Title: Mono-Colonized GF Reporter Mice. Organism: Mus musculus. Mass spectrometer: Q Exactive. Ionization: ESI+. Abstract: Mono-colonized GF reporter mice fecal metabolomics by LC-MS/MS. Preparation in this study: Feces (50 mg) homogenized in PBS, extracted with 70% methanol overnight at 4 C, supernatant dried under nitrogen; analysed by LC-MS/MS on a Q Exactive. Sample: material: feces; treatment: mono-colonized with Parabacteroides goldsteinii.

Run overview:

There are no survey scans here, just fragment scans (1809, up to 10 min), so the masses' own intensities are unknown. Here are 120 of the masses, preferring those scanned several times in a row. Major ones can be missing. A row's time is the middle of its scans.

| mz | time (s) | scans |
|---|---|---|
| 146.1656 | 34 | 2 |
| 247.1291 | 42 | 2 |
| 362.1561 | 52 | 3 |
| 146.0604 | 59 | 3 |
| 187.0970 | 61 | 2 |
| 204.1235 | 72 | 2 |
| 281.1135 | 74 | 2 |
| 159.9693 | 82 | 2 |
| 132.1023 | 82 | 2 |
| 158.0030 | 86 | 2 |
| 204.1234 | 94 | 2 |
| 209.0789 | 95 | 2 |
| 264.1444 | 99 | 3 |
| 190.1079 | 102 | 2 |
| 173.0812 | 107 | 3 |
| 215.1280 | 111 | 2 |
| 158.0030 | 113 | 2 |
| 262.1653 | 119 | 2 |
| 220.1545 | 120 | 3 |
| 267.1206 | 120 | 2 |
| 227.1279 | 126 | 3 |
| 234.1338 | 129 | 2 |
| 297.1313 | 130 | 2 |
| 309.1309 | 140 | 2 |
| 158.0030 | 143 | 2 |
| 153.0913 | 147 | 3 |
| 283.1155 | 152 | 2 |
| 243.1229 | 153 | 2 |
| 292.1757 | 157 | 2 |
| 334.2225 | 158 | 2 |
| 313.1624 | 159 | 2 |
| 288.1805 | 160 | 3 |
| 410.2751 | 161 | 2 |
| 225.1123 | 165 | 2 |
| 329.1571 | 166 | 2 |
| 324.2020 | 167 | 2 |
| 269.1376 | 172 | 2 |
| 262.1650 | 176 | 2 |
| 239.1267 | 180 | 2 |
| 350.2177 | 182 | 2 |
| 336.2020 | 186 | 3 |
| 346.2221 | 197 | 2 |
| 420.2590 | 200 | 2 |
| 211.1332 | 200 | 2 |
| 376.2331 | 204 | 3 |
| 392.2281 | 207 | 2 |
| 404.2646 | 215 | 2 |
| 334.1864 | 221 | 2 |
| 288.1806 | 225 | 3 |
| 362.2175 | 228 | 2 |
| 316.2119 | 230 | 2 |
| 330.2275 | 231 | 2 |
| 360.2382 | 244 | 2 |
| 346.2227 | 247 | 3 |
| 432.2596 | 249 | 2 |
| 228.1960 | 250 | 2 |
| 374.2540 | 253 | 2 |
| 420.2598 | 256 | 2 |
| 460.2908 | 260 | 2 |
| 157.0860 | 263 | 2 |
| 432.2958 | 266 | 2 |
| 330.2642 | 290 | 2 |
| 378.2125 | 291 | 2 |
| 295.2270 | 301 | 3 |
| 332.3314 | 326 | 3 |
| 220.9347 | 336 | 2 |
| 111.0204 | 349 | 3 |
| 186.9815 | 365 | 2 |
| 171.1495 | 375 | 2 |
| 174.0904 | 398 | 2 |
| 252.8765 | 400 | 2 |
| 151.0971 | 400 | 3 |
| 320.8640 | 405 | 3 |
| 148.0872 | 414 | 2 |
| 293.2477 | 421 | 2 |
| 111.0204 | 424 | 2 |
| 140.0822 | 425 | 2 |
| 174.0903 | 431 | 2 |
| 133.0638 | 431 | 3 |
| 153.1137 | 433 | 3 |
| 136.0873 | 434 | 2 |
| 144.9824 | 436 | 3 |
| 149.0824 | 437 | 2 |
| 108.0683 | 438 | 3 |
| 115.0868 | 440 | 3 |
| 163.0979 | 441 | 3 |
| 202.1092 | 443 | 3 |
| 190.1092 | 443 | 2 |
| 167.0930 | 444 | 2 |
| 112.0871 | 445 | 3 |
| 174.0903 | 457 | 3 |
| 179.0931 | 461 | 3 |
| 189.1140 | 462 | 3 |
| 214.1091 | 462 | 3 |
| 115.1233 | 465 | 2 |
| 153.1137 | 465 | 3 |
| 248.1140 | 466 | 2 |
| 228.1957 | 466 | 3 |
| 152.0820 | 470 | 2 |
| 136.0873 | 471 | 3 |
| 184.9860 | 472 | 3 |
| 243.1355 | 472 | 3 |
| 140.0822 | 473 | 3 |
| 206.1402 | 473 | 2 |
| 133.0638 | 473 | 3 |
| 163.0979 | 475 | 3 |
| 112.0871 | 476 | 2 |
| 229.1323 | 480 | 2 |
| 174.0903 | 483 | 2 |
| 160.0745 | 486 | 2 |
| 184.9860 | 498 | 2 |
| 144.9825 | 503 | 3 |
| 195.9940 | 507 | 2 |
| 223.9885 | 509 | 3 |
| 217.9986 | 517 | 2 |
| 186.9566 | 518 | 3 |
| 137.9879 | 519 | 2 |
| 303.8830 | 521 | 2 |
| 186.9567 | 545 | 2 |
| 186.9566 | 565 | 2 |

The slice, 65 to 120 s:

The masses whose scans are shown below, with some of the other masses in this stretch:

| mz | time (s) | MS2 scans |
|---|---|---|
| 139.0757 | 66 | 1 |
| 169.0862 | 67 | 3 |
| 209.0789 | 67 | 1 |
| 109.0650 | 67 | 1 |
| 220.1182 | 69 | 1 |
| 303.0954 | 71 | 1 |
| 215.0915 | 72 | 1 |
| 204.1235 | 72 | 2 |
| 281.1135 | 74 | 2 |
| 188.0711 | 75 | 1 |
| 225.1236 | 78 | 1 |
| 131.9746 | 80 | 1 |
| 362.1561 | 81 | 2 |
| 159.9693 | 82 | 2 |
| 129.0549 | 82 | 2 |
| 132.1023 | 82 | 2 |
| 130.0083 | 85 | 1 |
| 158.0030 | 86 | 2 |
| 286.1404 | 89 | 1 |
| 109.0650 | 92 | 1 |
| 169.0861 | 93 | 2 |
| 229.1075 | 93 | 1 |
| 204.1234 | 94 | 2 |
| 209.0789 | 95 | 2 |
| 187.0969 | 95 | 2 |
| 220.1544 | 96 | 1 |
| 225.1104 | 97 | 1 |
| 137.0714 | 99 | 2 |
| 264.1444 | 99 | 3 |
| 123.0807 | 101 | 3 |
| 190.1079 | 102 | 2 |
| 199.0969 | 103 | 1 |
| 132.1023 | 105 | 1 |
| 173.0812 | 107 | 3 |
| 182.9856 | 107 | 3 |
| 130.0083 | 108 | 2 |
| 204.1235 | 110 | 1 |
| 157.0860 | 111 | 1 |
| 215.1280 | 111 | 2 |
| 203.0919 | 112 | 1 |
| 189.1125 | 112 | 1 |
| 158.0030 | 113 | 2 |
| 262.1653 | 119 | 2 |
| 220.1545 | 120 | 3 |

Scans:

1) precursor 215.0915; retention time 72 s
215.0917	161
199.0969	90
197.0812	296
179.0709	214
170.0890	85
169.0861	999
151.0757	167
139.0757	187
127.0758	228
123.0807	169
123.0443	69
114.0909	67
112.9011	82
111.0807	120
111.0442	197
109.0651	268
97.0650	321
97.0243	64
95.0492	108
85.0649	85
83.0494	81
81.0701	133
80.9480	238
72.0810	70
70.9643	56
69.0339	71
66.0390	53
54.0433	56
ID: Likely formula C10H14O5 ([M+H]+, ion C10H15O5+). (p = 0.93)

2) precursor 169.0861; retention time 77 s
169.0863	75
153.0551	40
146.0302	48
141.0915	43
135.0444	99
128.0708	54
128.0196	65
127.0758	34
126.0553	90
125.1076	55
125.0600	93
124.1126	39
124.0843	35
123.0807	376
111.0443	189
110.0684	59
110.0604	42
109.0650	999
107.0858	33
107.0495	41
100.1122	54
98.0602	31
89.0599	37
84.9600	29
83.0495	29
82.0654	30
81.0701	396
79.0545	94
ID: Composition C9H13O3+; not identified further. (p = 1.00)

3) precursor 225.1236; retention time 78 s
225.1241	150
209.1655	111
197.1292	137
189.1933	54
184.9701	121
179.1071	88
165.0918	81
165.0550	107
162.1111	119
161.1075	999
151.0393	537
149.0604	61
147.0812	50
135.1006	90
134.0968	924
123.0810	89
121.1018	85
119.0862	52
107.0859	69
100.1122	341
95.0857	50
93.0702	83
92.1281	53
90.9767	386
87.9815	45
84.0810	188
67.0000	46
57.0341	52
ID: Composition C11H17N2O3+; not identified further. (p = 0.94).
Structure candidates for C11H16N2O3 [M+H]+, most likely first:
2-amino-6-(2-formylpyrrol-1-yl)hexanoic acid, NC(CCCCn1cccc1C=O)C(=O)O: 0.10
other: 0.90

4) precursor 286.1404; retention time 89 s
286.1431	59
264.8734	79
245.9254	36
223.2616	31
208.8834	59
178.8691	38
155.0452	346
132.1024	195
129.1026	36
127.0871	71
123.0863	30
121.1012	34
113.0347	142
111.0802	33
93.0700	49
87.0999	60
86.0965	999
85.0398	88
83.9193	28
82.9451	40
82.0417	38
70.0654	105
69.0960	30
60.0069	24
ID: Likely formula C12H19N3O5 ([M+H]+, ion C12H20N3O5+). (p = 0.90).
Structure candidates for C12H19N3O5 [M+H]+, most likely first:
CC(C)CC(NC(=O)CCC1NC(=O)NC1=O)C(=O)O: 0.26
other: 0.74

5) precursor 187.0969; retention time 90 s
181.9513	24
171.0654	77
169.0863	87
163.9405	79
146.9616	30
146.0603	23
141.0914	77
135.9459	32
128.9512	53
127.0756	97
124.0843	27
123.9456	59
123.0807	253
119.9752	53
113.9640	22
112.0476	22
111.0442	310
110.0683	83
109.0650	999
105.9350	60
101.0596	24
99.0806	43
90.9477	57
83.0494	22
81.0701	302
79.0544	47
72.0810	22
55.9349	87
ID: Likely formula C9H14O4 ([M+H]+, ion C9H15O4+). (p = 0.94)

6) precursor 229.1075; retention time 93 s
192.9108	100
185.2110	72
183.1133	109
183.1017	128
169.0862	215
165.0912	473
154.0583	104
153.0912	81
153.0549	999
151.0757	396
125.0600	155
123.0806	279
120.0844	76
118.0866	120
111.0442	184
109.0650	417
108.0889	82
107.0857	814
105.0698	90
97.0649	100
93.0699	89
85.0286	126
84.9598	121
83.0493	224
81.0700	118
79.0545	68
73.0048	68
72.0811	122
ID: Likely formula C11H16O5 ([M+H]+, ion C11H17O5+). (p = 0.89)

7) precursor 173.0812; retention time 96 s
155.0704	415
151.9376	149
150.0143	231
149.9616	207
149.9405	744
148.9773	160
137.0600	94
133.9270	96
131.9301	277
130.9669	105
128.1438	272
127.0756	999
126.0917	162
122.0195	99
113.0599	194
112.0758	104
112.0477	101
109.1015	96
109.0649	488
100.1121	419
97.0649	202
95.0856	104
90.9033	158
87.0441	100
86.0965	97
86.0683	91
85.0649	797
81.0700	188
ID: Likely formula C8H12O4 ([M+H]+, ion C8H13O4+). (p = 0.91)

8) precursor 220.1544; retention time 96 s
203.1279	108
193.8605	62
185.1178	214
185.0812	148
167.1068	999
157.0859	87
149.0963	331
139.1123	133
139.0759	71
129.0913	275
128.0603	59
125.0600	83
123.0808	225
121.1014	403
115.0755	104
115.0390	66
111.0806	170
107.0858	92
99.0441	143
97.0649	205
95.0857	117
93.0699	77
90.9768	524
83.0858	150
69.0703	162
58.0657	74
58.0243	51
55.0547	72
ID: Likely formula C10H18O4 ([M+NH4]+, ion C10H22NO4+). (p = 0.97)

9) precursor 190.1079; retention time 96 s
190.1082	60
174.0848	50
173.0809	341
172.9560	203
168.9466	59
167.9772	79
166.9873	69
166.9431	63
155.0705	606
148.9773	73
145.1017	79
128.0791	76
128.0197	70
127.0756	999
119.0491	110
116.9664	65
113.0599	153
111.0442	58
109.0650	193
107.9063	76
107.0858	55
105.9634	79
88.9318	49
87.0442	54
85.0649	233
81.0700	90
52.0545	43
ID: Comes out with scan 7, and together they fit one molecule, C8H12O4, as [M+H]+ there and [M+NH4]+ here. That would make the ion C8H16NO4+.
Structure candidates for C8H12O4 [M+NH4]+, most likely first:
CC1(CCC(=O)O)CCC(=O)O1 (in silico): 0.11
2-(7-oxooxepan-2-yl)acetic acid, O=C(O)CC1CCCCC(=O)O1: 0.08
CC1(C)OC(=O)CC1CC(=O)O: 0.04
2-(3,3-dimethyl-5-oxooxolan-2-yl)acetic acid, CC1(C)CC(=O)OC1CC(=O)O: 0.04
other: 0.73

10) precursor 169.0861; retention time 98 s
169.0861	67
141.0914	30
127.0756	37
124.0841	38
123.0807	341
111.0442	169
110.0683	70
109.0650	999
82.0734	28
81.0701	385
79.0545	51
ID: Composition C9H13O3+; not identified further. (p = 1.00)

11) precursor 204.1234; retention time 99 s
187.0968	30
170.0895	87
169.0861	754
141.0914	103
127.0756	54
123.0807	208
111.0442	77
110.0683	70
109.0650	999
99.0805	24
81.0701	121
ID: Elutes with scan 5, and the two masses fit one molecule, C9H14O4, as [M+H]+ there and [M+NH4]+ here. So this ion is probably C9H18NO4+.

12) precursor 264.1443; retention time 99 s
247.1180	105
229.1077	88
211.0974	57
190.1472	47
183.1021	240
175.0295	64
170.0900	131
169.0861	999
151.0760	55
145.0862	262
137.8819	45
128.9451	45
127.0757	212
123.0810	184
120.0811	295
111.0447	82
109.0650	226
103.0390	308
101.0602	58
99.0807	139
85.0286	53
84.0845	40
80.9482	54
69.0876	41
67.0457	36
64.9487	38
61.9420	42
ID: Composition C11H22NO6+; not identified further. (p = 0.99)

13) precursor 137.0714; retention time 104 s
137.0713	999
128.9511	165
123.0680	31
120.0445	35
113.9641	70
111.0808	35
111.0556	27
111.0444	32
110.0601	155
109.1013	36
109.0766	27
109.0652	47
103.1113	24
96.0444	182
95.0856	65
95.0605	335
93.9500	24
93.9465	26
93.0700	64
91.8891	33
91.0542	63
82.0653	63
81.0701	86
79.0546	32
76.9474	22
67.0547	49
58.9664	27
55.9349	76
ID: Composition C7H9N2O+; not identified further. (p = 0.91)

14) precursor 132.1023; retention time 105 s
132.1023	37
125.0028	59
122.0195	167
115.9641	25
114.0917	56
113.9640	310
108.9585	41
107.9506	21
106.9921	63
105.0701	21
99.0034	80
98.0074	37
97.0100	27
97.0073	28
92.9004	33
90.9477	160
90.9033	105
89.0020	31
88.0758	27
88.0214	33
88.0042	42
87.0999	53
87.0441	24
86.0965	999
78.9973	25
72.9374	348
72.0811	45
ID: Likely formula C6H13NO2 ([M+H]+, ion C6H14NO2+).

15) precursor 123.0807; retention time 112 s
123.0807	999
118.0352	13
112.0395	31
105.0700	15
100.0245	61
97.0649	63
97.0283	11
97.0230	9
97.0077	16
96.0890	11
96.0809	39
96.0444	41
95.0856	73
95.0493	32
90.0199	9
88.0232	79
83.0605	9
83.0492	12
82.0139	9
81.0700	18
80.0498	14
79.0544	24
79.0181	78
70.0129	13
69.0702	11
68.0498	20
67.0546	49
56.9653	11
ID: Composition C8H11O+; not identified further.

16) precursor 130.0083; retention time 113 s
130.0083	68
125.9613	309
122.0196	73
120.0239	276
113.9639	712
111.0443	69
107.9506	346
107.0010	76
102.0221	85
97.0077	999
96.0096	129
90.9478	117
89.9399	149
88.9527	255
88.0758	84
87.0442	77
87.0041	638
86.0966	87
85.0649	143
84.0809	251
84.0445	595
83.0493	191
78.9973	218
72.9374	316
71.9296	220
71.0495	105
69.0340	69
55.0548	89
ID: Low-mass fragments fit 69.0340 C4H5O+.

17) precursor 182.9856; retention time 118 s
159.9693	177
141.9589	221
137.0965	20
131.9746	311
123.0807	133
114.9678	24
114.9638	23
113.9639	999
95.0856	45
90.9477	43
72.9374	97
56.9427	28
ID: Reads as inorganic or metal-containing ion. (p = 0.80)

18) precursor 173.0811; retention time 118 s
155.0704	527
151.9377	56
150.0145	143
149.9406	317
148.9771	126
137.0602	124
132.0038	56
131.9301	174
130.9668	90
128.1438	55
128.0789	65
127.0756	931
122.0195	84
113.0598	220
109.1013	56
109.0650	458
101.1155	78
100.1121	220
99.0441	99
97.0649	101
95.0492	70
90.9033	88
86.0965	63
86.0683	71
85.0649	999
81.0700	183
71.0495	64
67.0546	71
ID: Likely formula C8H12O4 ([M+H]+, ion C8H13O4+). (p = 0.94)

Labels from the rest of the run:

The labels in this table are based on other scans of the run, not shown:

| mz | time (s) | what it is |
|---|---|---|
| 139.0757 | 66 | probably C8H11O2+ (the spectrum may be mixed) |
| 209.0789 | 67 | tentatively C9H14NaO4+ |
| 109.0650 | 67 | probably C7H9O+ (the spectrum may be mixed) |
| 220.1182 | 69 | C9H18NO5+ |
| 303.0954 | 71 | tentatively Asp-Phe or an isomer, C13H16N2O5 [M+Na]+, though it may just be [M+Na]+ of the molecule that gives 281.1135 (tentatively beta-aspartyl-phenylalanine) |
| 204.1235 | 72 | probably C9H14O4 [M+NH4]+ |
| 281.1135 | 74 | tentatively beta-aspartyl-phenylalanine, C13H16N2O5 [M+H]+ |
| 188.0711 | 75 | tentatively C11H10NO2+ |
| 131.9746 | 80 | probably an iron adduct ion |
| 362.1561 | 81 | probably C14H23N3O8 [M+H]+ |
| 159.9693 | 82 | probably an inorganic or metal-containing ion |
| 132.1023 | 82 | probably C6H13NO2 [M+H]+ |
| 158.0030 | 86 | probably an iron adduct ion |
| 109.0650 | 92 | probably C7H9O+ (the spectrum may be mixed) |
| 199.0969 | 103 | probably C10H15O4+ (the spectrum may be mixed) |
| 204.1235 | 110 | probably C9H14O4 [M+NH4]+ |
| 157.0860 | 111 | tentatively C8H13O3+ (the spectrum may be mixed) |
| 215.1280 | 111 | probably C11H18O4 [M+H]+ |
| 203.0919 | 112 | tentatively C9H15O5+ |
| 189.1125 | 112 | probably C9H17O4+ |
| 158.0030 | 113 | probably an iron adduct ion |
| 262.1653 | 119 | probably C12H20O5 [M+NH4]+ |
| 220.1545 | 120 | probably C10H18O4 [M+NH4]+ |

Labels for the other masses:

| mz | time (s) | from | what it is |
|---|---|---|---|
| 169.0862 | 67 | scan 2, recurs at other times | C9H13O3+ (perhaps background, or a peak's tail) |
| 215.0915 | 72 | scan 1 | probably C10H14O5 [M+H]+ |
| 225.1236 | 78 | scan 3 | C11H17N2O3+ |
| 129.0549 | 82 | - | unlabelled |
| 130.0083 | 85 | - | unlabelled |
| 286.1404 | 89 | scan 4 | probably C12H19N3O5 [M+H]+ |
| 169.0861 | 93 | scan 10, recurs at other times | C9H13O3+ (perhaps background, or a peak's tail) |
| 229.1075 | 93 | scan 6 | probably C11H16O5 [M+H]+ |
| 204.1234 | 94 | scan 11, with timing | probably [M+NH4]+ of the molecule that gives 187.0969 (C9H14O4) |
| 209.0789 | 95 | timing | probably [M+Na]+ of the molecule that gives 187.0969 (C9H14O4) |
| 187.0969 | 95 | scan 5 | probably C9H14O4 [M+H]+ |
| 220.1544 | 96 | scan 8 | probably C10H18O4 [M+NH4]+ |
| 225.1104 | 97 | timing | probably [M+Na]+ of the molecule that gives 220.1544 (C10H18O4) |
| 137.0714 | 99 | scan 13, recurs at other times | C7H9N2O+ (perhaps background, or a peak's tail) |
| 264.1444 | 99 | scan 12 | C11H22NO6+ |
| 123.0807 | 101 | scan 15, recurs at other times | probably C8H11O+ (perhaps background, or a peak's tail) |
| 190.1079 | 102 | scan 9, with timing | probably [M+NH4]+ of the molecule that gives 173.0812 (C8H12O4) |
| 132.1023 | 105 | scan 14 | probably C6H13NO2 [M+H]+ |
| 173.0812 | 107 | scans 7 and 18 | probably C8H12O4 [M+H]+ |
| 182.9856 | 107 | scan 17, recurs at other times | probably an inorganic or metal-containing ion (perhaps background, or a peak's tail) |
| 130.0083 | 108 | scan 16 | unlabelled |

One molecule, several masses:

- At 95 s, 3 masses probably come from one molecule, C9H14O4: 187.0969 [M+H]+, 209.0789 [M+Na]+ and 204.1234 [M+NH4]+.
- At 96 s, 2 masses probably come from one molecule, C10H18O4: 220.1544 [M+NH4]+ and 225.1104 [M+Na]+.
- At 107 s, 2 masses probably come from one molecule, C8H12O4: 173.0812 [M+H]+ and 190.1079 [M+NH4]+.